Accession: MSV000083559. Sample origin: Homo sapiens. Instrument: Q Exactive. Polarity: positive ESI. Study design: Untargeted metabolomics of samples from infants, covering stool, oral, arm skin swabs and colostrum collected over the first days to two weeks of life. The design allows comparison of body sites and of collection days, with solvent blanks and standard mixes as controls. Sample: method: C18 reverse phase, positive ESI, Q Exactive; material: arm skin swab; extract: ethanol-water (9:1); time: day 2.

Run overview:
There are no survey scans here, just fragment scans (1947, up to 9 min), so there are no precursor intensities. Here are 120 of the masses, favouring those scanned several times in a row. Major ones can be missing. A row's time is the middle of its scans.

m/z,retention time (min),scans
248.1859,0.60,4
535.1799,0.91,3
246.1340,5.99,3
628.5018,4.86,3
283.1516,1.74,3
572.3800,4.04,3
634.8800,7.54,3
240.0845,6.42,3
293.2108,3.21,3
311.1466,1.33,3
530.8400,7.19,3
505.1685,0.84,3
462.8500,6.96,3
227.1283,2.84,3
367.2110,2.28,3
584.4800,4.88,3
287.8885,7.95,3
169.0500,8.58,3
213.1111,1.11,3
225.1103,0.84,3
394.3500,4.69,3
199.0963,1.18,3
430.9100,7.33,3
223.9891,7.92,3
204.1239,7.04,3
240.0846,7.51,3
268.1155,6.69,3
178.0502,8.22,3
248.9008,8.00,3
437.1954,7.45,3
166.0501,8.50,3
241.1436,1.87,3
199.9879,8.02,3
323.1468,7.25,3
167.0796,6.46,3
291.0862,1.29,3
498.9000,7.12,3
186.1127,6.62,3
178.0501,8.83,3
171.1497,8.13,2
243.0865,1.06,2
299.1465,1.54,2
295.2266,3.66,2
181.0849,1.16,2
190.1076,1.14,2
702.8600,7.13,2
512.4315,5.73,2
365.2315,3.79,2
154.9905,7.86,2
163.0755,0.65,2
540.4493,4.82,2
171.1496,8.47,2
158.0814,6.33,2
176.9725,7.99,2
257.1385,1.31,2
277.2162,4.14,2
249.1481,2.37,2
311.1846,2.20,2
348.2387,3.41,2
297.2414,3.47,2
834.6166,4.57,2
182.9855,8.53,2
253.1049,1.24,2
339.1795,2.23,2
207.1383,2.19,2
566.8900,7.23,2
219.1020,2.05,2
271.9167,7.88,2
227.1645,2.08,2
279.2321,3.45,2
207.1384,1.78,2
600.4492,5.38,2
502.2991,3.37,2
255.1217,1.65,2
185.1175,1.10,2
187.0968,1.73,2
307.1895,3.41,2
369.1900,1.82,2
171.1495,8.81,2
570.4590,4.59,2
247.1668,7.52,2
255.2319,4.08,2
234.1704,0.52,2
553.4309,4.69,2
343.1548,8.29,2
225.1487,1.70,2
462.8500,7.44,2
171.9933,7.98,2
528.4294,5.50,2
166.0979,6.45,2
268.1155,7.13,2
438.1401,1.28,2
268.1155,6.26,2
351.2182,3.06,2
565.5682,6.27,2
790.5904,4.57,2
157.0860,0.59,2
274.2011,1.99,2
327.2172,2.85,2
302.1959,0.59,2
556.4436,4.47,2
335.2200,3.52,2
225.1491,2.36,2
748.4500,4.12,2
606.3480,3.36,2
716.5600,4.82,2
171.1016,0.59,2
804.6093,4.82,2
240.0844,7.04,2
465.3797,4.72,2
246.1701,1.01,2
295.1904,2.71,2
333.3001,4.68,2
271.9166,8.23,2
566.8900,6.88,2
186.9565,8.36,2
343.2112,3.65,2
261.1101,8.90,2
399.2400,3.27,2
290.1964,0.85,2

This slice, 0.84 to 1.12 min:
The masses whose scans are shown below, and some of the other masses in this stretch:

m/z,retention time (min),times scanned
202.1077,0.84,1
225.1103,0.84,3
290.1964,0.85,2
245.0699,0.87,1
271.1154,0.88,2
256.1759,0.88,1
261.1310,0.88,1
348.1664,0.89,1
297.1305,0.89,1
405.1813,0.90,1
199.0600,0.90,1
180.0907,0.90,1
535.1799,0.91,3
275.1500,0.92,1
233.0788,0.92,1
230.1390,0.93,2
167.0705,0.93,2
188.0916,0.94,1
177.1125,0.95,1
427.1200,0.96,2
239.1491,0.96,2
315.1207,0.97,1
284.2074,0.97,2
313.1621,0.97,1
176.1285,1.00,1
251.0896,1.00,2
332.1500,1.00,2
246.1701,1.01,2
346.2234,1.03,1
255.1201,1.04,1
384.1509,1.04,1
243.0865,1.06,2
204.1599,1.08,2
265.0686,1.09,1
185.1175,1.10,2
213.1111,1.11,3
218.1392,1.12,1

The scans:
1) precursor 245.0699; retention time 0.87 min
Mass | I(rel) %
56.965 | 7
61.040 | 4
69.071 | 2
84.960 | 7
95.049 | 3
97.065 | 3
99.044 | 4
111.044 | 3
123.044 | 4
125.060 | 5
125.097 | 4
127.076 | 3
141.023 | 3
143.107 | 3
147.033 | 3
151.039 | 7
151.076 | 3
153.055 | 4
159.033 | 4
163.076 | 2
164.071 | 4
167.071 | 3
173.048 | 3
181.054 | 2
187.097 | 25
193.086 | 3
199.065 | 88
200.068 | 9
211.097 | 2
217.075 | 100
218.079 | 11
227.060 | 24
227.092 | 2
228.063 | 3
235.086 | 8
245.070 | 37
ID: Likely metal adduct ion. Confidence 0.85.

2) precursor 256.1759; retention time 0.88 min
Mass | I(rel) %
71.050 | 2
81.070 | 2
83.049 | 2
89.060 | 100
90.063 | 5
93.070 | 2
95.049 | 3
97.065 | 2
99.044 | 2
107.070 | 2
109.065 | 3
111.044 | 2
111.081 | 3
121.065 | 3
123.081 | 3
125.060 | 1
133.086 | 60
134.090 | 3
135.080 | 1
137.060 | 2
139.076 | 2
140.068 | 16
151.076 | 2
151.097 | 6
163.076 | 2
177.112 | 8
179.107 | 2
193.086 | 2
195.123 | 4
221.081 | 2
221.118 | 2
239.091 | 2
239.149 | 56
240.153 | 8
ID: Likely pentaethylene glycol, OCCOCCOCCOCCOCCO (C10H22O6, [M+NH4]+). Confidence 0.81. Class: Organooxygen compounds.
Fragment ions: 239.149: C10H23O6+ loss of NH3; 177.112: C8H17O4+; 151.097: C6H15O4+; 133.086: C6H13O3+; 89.060: C4H9O2+
Possible structures for C10H22O6 [M+NH4]+ (probability): pentaethylene glycol, OCCOCCOCCOCCOCCO, p=81%; none of these, p=19%

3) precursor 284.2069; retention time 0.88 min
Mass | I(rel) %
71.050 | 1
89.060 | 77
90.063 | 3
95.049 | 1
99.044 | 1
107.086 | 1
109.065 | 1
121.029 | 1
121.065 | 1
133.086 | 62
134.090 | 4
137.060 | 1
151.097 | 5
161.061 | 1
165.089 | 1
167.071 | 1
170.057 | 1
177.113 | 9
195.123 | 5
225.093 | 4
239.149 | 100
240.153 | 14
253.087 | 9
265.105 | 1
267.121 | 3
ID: Tentatively 3,6,9,12,15-Pentaoxaheptadecan-1-ol, CCOCCOCCOCCOCCOCCO (C12H26O6, [M+NH4]+). Confidence 0.54.
Fragment ions: 239.149: C10H23O6+ loss of C2H7N; 195.123: C8H19O5+ loss of C4H11NO; 151.097: C6H15O4+; 133.086: C6H13O3+; 89.060: C4H9O2+
Possible structures for C12H26O6 [M+NH4]+ (probability): 3,6,9,12,15-Pentaoxaheptadecan-1-ol, CCOCCOCCOCCOCCOCCO, p=54%; none of these, p=46%

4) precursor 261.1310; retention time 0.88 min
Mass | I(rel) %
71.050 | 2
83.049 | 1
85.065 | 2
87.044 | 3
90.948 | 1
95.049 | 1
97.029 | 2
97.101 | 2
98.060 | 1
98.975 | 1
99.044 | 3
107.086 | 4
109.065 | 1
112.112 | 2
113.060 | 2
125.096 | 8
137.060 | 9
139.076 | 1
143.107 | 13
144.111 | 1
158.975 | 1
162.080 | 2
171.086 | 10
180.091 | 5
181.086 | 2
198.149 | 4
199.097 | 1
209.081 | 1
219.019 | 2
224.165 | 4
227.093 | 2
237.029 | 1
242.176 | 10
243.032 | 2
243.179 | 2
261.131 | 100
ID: Comes out with scan 2, and the two masses fit one molecule, C10H22O6, as [M+NH4]+ there and [M+Na]+ here. That would make the ion C10H22NaO6+.

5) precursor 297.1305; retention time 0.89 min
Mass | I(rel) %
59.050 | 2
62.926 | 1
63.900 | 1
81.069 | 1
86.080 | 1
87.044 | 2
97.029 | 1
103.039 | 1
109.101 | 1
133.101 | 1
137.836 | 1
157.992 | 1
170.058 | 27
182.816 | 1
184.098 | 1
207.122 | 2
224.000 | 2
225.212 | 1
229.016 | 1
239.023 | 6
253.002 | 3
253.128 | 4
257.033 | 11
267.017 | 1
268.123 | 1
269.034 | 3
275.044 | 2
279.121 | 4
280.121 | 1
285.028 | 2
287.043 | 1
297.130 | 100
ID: Tentative composition C13H22NaO6+. This ion alone may not settle the call. Confidence 0.61.
Fragment ions: 297.130: precursor; 279.121: C13H20NaO5+ loss of H2O; 207.122: C9H19O5+ loss of C4H3NaO; 170.058: C8H10O4+•; 109.101: C8H13+; 103.039: C4H7O3+; 87.044: C4H7O2+; 59.050: C3H7O+

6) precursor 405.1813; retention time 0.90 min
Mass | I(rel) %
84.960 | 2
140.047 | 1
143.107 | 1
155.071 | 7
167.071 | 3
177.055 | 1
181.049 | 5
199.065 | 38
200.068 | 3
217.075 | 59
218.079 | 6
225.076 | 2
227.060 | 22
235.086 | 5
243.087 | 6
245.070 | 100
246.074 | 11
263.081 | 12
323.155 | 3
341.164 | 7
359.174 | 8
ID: Candidate ion formulas, none certain: C16H29N4O6S+ 0.17. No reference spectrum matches.

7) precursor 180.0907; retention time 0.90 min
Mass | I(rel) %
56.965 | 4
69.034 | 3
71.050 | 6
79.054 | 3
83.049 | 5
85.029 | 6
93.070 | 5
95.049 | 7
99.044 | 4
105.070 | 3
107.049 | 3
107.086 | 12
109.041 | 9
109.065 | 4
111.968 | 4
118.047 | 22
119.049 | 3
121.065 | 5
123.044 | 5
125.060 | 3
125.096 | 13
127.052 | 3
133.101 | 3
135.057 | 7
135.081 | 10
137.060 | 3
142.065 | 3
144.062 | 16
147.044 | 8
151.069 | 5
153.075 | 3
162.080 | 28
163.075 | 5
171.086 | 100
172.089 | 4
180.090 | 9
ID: Precursor loses H2O to 162.080. By mass alone: 107.086 C8H11+. No confident formula. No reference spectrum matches.

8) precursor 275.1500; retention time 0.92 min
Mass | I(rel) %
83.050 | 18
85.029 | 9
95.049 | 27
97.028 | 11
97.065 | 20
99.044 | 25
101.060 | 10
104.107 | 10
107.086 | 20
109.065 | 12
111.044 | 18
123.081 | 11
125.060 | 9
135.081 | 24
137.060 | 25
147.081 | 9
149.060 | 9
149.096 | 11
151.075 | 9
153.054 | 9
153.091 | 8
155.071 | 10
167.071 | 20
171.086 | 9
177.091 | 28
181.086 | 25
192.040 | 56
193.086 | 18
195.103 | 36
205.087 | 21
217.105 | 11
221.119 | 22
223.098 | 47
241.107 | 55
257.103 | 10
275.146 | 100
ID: Precursor loses 3 H2O to 221.119. By mass alone: 107.086 C8H11+, 104.107 C5H14NO+, 85.029 C4H5O2+. No confident formula. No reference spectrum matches.

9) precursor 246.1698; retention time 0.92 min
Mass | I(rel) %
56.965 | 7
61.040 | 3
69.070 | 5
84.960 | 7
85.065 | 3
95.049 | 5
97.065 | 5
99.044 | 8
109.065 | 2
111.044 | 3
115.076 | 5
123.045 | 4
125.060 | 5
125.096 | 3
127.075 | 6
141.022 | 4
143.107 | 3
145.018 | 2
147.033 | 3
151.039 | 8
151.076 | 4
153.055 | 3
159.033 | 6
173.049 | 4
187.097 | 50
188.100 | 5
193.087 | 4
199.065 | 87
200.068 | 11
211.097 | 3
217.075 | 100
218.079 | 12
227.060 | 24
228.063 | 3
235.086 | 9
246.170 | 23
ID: Likely formula C12H24NO4 ([M]+, ion C12H24NO4+). Much of the strong signal is not assigned to this ion.

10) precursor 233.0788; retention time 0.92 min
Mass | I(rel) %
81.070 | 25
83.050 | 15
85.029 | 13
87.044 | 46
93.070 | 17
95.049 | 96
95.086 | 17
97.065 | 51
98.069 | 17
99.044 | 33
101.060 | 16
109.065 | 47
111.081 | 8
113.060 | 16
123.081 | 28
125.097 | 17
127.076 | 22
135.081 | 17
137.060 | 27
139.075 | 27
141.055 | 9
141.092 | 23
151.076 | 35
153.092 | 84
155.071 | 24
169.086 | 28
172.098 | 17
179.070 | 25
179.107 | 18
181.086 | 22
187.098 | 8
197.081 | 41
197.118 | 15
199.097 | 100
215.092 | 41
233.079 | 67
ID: Tentative composition C11H14NaO4+. This scan alone may not settle the call. Confidence 0.87.
Fragment ions: 233.079: precursor; 197.081: C10H13O4+ loss of CHNa; 181.086: C10H13O3+ loss of CHNaO; 179.070: C10H11O3+ loss of CH3NaO; 169.086: C9H13O3+ loss of C2HNaO; 155.071: C8H11O3+ loss of C3H3NaO; 153.092: C9H13O2+ loss of C2HNaO2; 151.076: C9H11O2+ loss of C2H3NaO2; 141.092: C8H13O2+ loss of C3HNaO2; 141.055: C7H9O3+ loss of C4H5NaO; 139.075: C8H11O2+ loss of C3H3NaO2; 137.060: C8H9O2+ loss of C3H5NaO2; 127.076: C7H11O2+; 113.060: C6H9O2+; 111.081: C7H11O+; 109.065: C7H9O+; 101.060: C5H9O2+; 99.044: C5H7O2+; 97.065: C6H9O+; 95.086: C7H11+; 95.049: C6H7O+; 93.070: C7H9+; 87.044: C4H7O2+; 85.029: C4H5O2+; 83.050: C5H7O+; 81.070: C6H9+

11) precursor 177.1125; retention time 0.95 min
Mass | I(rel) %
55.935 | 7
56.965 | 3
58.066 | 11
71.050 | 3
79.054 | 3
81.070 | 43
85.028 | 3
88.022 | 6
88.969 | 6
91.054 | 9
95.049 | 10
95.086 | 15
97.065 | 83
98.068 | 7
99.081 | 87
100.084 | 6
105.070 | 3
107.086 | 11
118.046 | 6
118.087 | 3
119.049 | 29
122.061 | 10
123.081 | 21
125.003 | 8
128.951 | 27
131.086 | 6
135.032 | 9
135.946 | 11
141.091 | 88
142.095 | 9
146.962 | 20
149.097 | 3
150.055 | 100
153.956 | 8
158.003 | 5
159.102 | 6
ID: Likely formula C8H16O4 ([M+H]+, ion C8H17O4+). Confidence 0.98.
Fragment ions: 159.102: C8H15O3+ loss of H2O; 141.091: C8H13O2+ loss of 2 H2O; 99.081: C6H11O+ loss of C2H6O3; 97.065: C6H9O+; 95.086: C7H11+; 95.049: C6H7O+; 91.054: C7H7+; 81.070: C6H9+

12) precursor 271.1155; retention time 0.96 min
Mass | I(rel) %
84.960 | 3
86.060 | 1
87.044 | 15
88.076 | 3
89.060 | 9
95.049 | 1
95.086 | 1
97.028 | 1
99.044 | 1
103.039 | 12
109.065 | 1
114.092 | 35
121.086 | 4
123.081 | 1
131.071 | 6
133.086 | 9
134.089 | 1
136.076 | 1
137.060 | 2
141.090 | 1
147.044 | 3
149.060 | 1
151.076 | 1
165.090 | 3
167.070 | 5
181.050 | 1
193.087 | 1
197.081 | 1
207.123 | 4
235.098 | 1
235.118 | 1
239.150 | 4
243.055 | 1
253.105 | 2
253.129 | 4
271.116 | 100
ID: Likely formula C11H20O6 ([M+Na]+, ion C11H20NaO6+). This scan alone may not settle the call. Confidence 0.77.
Fragment ions: 271.116: precursor; 253.105: C11H18NaO5+ loss of H2O; 207.123: C9H19O5+ loss of C2HNaO; 167.070: C9H11O3+; 165.090: C8H14NaO2+; 147.044: C9H7O2+; 137.060: C8H9O2+; 133.086: C6H13O3+; 131.071: C6H11O3+; 103.039: C4H7O3+; 99.044: C5H7O2+; 89.060: C4H9O2+; 87.044: C4H7O2+

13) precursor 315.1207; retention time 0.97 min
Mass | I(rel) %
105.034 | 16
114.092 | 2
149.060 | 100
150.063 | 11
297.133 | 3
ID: Likely Diethylene glycol dibenzoate, O=C(OCCOCCOC(=O)c1ccccc1)c1ccccc1 (C18H18O5, [M+H]+). Confidence 0.84.
Fragment ions: 149.060: C9H9O2+; 105.034: C7H5O+ benzoyl
Possible structures for C18H18O5 [M+H]+ (probability): Diethylene glycol dibenzoate, O=C(OCCOCCOC(=O)c1ccccc1)c1ccccc1, p=84%; none of these, p=16%

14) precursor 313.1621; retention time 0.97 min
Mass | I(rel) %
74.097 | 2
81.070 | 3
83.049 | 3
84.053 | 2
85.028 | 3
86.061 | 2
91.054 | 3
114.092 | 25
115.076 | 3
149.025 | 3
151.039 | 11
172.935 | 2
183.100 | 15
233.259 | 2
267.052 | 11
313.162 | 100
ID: Likely formula C14H26O6 ([M+Na]+, ion C14H26NaO6+). This scan alone may not settle the call. Confidence 0.88.
Fragment ions: 313.162: precursor; 183.100: C8H16NaO3+; 151.039: C8H7O3+; 115.076: C6H11O2+; 91.054: C7H7+; 85.028: C4H5O2+; 83.049: C5H7O+; 81.070: C6H9+

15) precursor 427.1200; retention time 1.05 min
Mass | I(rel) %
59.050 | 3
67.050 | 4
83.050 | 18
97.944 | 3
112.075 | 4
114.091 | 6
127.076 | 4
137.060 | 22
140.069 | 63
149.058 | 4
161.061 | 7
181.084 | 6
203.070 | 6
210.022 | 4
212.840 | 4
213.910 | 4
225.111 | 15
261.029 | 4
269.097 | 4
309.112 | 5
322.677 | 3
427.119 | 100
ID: Tentative composition C17H24NaO11+. This ion alone may not settle the call.

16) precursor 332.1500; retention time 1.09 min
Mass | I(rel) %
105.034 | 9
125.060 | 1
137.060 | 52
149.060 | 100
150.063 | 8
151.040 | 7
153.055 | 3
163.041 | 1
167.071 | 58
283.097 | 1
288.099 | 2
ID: Tentative composition C18H22NO5+. This scan alone may not settle the call. Confidence 0.89.
Fragment ions: 167.071: C9H11O3+; 151.040: C8H7O3+; 149.060: C9H9O2+; 137.060: C8H9O2+; 105.034: C7H5O+

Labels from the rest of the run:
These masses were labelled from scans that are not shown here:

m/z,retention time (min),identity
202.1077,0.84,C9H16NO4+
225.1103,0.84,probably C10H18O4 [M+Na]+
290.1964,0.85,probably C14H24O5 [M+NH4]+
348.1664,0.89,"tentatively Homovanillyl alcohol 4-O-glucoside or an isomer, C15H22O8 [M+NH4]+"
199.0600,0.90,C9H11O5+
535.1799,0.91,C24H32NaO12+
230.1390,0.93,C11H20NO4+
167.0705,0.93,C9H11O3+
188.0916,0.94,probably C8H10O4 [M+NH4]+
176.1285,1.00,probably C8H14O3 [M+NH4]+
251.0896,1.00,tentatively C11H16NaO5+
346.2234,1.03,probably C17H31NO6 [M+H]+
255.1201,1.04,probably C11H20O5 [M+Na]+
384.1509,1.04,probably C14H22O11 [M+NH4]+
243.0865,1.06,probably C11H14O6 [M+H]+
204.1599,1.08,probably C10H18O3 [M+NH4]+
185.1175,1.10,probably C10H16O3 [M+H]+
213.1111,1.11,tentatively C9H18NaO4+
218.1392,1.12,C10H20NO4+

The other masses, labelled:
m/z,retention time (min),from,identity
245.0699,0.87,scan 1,probably a metal adduct ion
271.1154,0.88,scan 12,probably C11H20O6 [M+Na]+
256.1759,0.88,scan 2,"likely pentaethylene glycol, C10H22O6 [M+NH4]+, usually a lab contaminant"
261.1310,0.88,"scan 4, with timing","probably [M+Na]+ of the molecule that gives 256.1759 (likely pentaethylene glycol), usually a lab contaminant"
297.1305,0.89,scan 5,tentatively C13H22NaO6+
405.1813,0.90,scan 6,unassigned
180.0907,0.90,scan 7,unassigned
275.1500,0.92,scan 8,unassigned
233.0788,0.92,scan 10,tentatively C11H14NaO4+
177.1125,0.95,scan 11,probably C8H16O4 [M+H]+
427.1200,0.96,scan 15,tentatively C17H24NaO11+
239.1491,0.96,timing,"probably [M+H]+ of the molecule that gives 256.1759 (likely pentaethylene glycol), usually a lab contaminant"
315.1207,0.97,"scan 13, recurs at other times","likely Diethylene glycol dibenzoate, C18H18O5 [M+H]+, usually a lab contaminant (perhaps background, or a peak's tail)"
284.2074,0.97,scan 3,"tentatively 3,6,9,12,15-Pentaoxaheptadecan-1-ol, C12H26O6 [M+NH4]+, usually a lab contaminant"
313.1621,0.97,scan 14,probably C14H26O6 [M+Na]+
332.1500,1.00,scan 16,tentatively C18H22NO5+
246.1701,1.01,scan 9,probably C12H24NO4 [M]+ (the spectrum may be mixed)
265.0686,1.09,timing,probably [M+Na]+ of the molecule that gives 243.0865 (C11H14O6)

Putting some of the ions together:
- At 0.88 min, 3 masses probably come from one molecule, likely pentaethylene glycol (C10H22O6), usually a lab contaminant: 256.1759 [M+NH4]+, 239.1491 [M+H]+ and 261.1310 [M+Na]+.
- At 1.06 min, 2 masses probably come from one molecule, C11H14O6: 243.0865 [M+H]+ and 265.0686 [M+Na]+.